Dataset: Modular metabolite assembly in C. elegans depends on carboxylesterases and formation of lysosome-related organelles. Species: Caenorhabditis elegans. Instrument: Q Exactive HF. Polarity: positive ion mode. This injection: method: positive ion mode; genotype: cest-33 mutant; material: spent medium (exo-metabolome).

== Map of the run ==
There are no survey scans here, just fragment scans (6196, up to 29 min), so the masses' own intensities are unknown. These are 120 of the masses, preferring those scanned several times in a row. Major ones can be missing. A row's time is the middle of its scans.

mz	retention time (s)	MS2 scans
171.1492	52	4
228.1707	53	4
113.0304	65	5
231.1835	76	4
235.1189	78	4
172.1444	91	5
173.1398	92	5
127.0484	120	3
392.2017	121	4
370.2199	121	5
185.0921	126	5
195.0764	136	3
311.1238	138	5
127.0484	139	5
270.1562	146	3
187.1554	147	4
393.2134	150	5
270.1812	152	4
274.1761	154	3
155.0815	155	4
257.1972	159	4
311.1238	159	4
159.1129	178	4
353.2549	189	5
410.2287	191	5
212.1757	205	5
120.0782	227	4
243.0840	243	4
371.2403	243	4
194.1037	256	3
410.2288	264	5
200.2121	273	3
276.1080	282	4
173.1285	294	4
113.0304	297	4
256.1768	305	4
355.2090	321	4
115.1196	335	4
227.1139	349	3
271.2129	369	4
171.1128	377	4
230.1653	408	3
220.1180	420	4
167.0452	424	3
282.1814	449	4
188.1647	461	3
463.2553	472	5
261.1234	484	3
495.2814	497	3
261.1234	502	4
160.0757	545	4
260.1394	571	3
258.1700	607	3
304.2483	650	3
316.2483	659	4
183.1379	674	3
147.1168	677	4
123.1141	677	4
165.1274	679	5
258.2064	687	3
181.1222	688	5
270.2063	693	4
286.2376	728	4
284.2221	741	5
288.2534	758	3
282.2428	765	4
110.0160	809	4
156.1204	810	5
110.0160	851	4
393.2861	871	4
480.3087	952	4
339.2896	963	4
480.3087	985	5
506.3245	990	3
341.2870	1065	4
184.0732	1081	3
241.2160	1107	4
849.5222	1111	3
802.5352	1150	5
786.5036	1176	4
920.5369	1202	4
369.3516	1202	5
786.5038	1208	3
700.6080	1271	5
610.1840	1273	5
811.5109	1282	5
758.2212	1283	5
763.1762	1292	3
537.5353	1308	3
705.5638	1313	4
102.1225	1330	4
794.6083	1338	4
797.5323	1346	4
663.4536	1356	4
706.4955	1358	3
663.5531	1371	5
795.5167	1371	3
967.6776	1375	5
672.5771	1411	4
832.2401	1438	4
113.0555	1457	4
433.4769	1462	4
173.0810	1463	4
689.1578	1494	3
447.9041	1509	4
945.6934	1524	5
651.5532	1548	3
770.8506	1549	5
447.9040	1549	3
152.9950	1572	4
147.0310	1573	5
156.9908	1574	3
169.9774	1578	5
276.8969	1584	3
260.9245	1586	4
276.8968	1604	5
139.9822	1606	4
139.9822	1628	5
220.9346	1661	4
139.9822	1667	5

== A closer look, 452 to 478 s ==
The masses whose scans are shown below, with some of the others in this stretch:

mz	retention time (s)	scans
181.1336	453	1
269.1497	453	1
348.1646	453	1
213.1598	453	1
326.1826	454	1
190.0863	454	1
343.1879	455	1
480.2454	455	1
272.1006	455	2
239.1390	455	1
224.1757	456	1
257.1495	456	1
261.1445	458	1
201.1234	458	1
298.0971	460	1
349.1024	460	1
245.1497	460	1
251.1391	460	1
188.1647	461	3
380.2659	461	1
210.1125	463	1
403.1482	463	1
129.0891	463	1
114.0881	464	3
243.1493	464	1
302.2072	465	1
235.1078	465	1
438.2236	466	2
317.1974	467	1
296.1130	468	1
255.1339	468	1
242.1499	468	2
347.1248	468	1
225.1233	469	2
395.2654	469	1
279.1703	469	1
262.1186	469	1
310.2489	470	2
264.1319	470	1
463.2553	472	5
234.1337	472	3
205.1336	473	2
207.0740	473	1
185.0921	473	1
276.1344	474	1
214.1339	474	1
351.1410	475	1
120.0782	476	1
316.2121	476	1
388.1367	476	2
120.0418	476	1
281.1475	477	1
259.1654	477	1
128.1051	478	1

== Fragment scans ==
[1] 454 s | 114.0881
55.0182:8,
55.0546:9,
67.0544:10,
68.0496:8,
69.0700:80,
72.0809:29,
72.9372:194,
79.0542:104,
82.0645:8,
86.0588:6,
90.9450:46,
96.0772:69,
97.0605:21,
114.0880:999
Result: Precursor loses NH3 to 97.0605, H2O to 96.0772.

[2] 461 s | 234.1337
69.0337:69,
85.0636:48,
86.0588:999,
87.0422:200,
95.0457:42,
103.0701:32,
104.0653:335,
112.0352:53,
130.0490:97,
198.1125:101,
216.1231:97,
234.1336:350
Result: [M+H]+ of C10H19NO5; a weak lead is Hopantenic acid, CC(C)(CO)C(O)C(=O)NCCCC(=O)O or something close to it. This scan alone may not settle the call.
Possible structures for C10H19NO5 [M+H]+ (probability): 32% Hopantenic acid, CC(C)(CO)C(O)C(=O)NCCCC(=O)O; 26% CC(CNC(=O)C(O)C(C)(C)CO)C(=O)O; 3% CC(CC(=O)O)NC(=O)C(O)C(C)(C)CO; 39% not listed
Peak assignments: 69.0337: C4H5O+; 85.0636: C5H9O+; 86.0588: C4H8NO+; 130.0490: C5H8NO3+; 198.1125: C10H16NO3+; 216.1231: C10H18NO4+; 234.1336: C10H20NO5+ precursor

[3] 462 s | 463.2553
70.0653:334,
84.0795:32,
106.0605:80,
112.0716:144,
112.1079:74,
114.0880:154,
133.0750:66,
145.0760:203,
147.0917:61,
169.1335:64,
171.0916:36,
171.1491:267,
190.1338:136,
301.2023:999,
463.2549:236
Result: Precursor loses C6H10O5 to 301.2023. Small ions: 133.0750 C8H9N2+, 70.0653 C4H8N+.

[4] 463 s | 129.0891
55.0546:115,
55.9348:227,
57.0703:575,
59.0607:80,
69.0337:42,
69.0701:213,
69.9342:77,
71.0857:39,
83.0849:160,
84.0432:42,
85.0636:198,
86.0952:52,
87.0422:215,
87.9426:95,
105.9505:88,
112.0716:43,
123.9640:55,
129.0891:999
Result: Precursor loses C3H6 to 87.0422. Small ions: 83.0849 C6H11+, 69.0337 C4H5O+.

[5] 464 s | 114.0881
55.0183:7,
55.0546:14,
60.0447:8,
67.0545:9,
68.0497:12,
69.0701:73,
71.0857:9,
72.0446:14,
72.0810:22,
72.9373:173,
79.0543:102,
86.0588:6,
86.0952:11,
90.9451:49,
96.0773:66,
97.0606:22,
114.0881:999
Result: Precursor loses NH3 to 97.0606, H2O to 96.0773.

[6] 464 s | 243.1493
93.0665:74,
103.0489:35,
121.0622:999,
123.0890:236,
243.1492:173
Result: Tentative composition C15H19N2O+. This spectrum alone may not be enough to confirm it. Much of the strong signal is not assigned to this ion.

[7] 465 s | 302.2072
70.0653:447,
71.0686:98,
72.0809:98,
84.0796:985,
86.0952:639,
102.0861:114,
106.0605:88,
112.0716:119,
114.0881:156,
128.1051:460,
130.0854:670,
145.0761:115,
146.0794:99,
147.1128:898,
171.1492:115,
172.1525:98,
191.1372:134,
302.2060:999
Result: Tentative composition C14H28N3O4+. This spectrum alone may not be enough to confirm it.
Peak assignments: 70.0653: C4H8N+; 72.0809: C4H10N+; 84.0796: C5H10N+; 86.0952: C5H12N+; 130.0854: C6H12NO2+; 145.0761: C9H9N2+; 147.1128: C6H15N2O2+; 171.1492: C9H19N2O+; 302.2060: C14H28N3O4+ precursor

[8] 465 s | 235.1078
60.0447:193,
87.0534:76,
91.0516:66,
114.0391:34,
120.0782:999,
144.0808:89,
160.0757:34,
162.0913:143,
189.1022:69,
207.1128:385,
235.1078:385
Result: Ion C12H15N2O3+, likely [M+H]+ of C12H14N2O3; structure open.

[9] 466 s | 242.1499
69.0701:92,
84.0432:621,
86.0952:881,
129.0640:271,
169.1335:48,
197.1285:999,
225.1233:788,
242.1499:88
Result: [M+H]+ of C11H19N3O3; a weak lead is CC(C)CC1NC(=O)C(CCC(N)=O)NC1=O or something close to it. Class: Carboxylic acids and derivatives.
Peak assignments: 69.0701: C5H9+; 84.0432: C4H6NO+; 86.0952: C5H12N+; 169.1335: C9H17N2O+; 197.1285: C10H17N2O2+; 225.1233: C11H17N2O3+; 242.1499: C11H20N3O3+ precursor

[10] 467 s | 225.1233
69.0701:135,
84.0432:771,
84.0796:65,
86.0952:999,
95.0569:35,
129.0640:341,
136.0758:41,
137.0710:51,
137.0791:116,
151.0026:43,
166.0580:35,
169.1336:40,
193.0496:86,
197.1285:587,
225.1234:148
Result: Elutes with scan 9, and together they fit one molecule, C11H19N3O3, as [M+H]+ there and [M+H-NH3]+ here. So this ion is probably C11H17N2O3+.
Peak assignments: 69.0701: C5H9+; 84.0432: C4H6NO+; 84.0796: C5H10N+; 86.0952: C5H12N+; 136.0758: C8H10NO+; 137.0710: C7H9N2O+; 169.1336: C9H17N2O+; 197.1285: C10H17N2O2+; 225.1234: C11H17N2O3+ precursor

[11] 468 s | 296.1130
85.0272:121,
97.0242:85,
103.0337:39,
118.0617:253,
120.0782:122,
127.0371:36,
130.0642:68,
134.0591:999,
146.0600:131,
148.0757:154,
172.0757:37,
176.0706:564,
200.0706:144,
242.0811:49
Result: Ion C14H18NO6+, likely [M+H]+ of C14H17NO6; structure open.
Peak assignments: 85.0272: C4H5O2+; 130.0642: C9H8N+; 134.0591: C8H8NO+; 146.0600: C9H8NO+; 148.0757: C9H10NO+; 176.0706: C10H10NO2+; 200.0706: C12H10NO2+; 242.0811: C14H12NO3+

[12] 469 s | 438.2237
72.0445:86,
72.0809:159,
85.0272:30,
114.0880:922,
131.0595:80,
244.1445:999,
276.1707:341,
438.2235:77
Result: Precursor loses C6H10O5 to 276.1707. Small ions: 131.0595 C8H7N2+, 72.0809 C4H10N+, 72.0445 C3H6NO+.

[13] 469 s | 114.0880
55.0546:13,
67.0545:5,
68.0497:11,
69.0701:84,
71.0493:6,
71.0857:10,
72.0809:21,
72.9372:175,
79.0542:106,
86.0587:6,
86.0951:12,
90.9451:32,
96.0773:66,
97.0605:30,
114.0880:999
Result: Precursor loses NH3 to 97.0605, H2O to 96.0773.

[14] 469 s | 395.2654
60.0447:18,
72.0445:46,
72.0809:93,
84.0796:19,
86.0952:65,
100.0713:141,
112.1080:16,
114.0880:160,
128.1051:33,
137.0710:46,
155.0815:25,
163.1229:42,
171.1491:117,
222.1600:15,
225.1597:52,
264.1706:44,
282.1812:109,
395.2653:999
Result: Small ions: 72.0809 C4H10N+, 72.0445 C3H6NO+.

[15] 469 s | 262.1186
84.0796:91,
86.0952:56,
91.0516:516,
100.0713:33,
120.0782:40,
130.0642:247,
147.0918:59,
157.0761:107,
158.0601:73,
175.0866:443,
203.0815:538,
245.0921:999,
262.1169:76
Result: Ion C13H16N3O3+, likely [M+H]+ of C13H15N3O3; structure open.
Possible structures for C13H15N3O3 [M+H]+ (probability): 21% 2-[(2S,5S)-5-benzyl-3,6-dioxopiperazin-2-yl]acetamide, NC(=O)CC1NC(=O)C(Cc2ccccc2)NC1=O (in silico); 79% not listed
Peak assignments: 84.0796: C5H10N+; 86.0952: C5H12N+; 130.0642: C9H8N+; 147.0918: C9H11N2+; 157.0761: C10H9N2+; 158.0601: C10H8NO+; 175.0866: C10H11N2O+; 203.0815: C11H11N2O2+; 245.0921: C13H13N2O3+; 262.1169: C13H16N3O3+ precursor

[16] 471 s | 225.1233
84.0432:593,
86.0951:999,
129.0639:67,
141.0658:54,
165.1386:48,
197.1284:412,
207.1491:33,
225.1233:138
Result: Elutes with scan 9, and the two masses fit one molecule, C11H19N3O3, as [M+H]+ there and [M+H-NH3]+ here. That would make the ion C11H17N2O3+.
Peak assignments: 84.0432: C4H6NO+; 86.0951: C5H12N+; 141.0658: C6H9N2O2+; 197.1284: C10H17N2O2+; 225.1233: C11H17N2O3+ precursor

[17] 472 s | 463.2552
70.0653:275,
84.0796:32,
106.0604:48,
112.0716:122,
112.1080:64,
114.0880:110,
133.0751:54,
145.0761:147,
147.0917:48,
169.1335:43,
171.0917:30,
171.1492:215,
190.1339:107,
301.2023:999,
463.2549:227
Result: Precursor loses C6H10O5 to 301.2023. Small ions: 133.0751 C8H9N2+, 70.0653 C4H8N+.

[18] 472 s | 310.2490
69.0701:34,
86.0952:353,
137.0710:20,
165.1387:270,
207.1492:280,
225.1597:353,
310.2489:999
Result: Ion C17H32N3O2+, likely [M+H]+ of C17H31N3O2; structure open.
Peak assignments: 69.0701: C5H9+; 86.0952: C5H12N+; 137.0710: C7H9N2O+; 165.1387: C10H17N2+; 207.1492: C12H19N2O+; 225.1597: C12H21N2O2+; 310.2489: C17H32N3O2+ precursor

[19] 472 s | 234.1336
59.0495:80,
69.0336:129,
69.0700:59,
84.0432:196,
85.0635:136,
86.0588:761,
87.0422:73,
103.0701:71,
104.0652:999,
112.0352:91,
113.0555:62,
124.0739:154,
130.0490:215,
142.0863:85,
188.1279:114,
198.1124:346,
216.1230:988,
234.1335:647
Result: Ion formula C10H20NO5+; adduct and structure open. Class: Carboxylic acids and derivatives. This scan alone may not settle the call.
Peak assignments: 59.0495: C3H7O+; 69.0336: C4H5O+; 69.0700: C5H9+; 84.0432: C4H6NO+; 85.0635: C5H9O+; 86.0588: C4H8NO+; 130.0490: C5H8NO3+; 142.0863: C7H12NO2+; 188.1279: C9H18NO3+; 198.1124: C10H16NO3+; 216.1230: C10H18NO4+; 234.1335: C10H20NO5+ precursor

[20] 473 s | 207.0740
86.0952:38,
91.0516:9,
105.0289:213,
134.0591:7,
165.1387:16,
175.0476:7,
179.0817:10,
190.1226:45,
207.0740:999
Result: Ion C8H12N2NaO3+, likely [M+Na]+ of C8H12N2O3; structure open.
Possible structures for C8H12N2O3 [M+Na]+ (probability): 18% barbital, CCC1(CC)C(=O)NC(=O)NC1=O; 82% not listed
Peak assignments: 86.0952: C5H12N+; 105.0289: C2H5N2O3+; 207.0740: C8H12N2NaO3+ precursor

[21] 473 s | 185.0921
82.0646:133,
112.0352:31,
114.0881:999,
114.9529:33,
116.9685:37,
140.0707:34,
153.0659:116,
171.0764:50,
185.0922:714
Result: Appears at about the same time as scan 20, and together they fit one molecule, C8H12N2O3, as [M+Na]+ there and [M+H]+ here. That would make the ion C8H13N2O3+.

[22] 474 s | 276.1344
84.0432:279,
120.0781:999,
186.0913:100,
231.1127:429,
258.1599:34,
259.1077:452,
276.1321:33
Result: Ion formula C14H18N3O3+; adduct and structure open. Class: Carboxylic acids and derivatives.
Peak assignments: 84.0432: C4H6NO+; 186.0913: C12H12NO+; 231.1127: C13H15N2O2+; 259.1077: C14H15N2O3+; 276.1321: C14H18N3O3+ precursor

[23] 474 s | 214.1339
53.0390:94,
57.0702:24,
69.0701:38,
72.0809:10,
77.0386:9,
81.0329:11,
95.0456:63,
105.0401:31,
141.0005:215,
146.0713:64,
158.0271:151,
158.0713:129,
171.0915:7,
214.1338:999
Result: Precursor loses C4H8 to 158.0713, C5H8 to 146.0713.

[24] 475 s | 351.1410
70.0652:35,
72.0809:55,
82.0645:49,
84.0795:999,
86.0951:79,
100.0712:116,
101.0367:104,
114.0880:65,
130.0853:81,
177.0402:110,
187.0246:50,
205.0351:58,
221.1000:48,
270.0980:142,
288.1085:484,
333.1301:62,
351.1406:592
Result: Ion C14H27N2O4S2+, likely [M+H]+ of C14H26N2O4S2; structure open.
Peak assignments: 72.0809: C4H10N+; 82.0645: C5H8N+; 84.0795: C5H10N+; 86.0951: C5H12N+; 130.0853: C6H12NO2+; 177.0402: C7H13OS2+; 187.0246: C8H11OS2+; 205.0351: C8H13O2S2+; 270.0980: C13H20NOS2+; 288.1085: C13H22NO2S2+; 351.1406: C14H27N2O4S2+ precursor

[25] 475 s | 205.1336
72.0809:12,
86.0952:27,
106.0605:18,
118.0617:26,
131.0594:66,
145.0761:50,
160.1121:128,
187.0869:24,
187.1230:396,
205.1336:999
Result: Ion C12H17N2O+, likely [M+H]+ of C12H16N2O; structure open.
Possible structures for C12H16N2O [M+H]+ (probability): 35% phenyl(4,5,6,7-tetrahydro-1H-1,3-diazepin-2-yl)methanol, OC(C1=NCCCCN1)c1ccccc1; 4% 1-hydroxy-4,4-dimethyl-3-phenylpyrrolidin-2-imine, CC1(C)CN(O)C(=N)C1c1ccccc1; 3% N=C(C(O)c1ccccc1)N1CCCC1 (in silico); 58% not listed
Peak assignments: 86.0952: C5H12N+; 131.0594: C8H7N2+; 145.0761: C9H9N2+; 160.1121: C11H14N+; 187.1230: C12H15N2+; 205.1336: C12H17N2O+ precursor

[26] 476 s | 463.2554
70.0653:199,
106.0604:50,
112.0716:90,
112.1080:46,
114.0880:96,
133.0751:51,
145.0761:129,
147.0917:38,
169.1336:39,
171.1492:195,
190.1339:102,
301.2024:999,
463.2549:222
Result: Precursor loses C6H10O5 to 301.2024. Small ions: 133.0751 C8H9N2+, 70.0653 C4H8N+.

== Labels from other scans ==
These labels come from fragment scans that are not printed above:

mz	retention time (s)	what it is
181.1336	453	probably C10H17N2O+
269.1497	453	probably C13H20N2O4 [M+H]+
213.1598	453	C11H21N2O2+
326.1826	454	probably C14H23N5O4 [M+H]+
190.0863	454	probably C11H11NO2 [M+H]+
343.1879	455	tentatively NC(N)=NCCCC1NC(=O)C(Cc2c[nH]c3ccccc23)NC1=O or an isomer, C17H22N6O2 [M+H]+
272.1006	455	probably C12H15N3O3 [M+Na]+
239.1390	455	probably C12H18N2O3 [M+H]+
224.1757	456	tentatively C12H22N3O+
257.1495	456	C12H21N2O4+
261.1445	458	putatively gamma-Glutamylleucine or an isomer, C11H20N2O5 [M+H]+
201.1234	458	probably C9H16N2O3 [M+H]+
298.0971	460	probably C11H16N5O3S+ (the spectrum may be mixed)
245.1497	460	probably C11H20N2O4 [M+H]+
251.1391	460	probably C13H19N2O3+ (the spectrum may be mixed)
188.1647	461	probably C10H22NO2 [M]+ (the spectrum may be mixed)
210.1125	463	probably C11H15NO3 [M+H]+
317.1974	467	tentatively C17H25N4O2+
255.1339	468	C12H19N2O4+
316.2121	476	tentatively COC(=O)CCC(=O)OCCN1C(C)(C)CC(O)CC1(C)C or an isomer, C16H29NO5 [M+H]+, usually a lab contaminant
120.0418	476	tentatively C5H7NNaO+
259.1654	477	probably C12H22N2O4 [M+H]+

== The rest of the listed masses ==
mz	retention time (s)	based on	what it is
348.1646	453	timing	probably [M+Na]+ of the molecule that gives 326.1826 (C14H23N5O4)
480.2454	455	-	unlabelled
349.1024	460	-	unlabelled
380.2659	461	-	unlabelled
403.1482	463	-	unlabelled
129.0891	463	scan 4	unlabelled
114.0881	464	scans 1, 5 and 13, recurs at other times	unlabelled (perhaps background, or a peak's tail)
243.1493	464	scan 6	tentatively C15H19N2O+ (the spectrum may be mixed)
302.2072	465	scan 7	tentatively C14H28N3O4+
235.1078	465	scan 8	probably C12H14N2O3 [M+H]+
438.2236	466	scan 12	unlabelled
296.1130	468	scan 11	probably C14H17NO6 [M+H]+
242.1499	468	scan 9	tentatively CC(C)CC1NC(=O)C(CCC(N)=O)NC1=O or an isomer, C11H19N3O3 [M+H]+
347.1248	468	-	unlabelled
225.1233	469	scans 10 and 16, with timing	probably [M+H-NH3]+ of the molecule that gives 242.1499 (tentatively CC(C)CC1NC(=O)C(CCC(N)=O)NC1=O or an isomer)
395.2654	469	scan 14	unlabelled
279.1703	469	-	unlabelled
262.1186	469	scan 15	probably C13H15N3O3 [M+H]+
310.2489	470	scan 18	probably C17H31N3O2 [M+H]+
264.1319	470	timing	probably [M+Na]+ of the molecule that gives 242.1499 (tentatively CC(C)CC1NC(=O)C(CCC(N)=O)NC1=O or an isomer)
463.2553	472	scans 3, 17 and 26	unlabelled
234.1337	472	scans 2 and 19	tentatively Hopantenic acid or an isomer, C10H19NO5 [M+H]+
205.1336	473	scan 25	probably C12H16N2O [M+H]+
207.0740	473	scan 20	probably C8H12N2O3 [M+Na]+
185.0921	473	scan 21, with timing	probably [M+H]+ of the molecule that gives 207.0740 (C8H12N2O3)
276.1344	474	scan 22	C14H18N3O3+
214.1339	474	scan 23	unlabelled
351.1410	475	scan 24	probably C14H26N2O4S2 [M+H]+
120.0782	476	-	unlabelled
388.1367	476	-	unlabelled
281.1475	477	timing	probably [M+Na]+ of the molecule that gives 259.1654 (C12H22N2O4)
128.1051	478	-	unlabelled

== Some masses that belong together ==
- At 454 s, 2 masses probably come from one molecule, C14H23N5O4: 326.1826 [M+H]+ and 348.1646 [M+Na]+.
- At 468 s, 3 masses probably come from one molecule, tentatively CC(C)CC1NC(=O)C(CCC(N)=O)NC1=O or an isomer (C11H19N3O3): 242.1499 [M+H]+, 264.1319 [M+Na]+ and 225.1233 [M+H-NH3]+.
- At 473 s, 2 masses probably come from one molecule, C8H12N2O3: 207.0740 [M+Na]+ and 185.0921 [M+H]+.
- At 477 s, 2 masses probably come from one molecule, C12H22N2O4: 259.1654 [M+H]+ and 281.1475 [M+Na]+.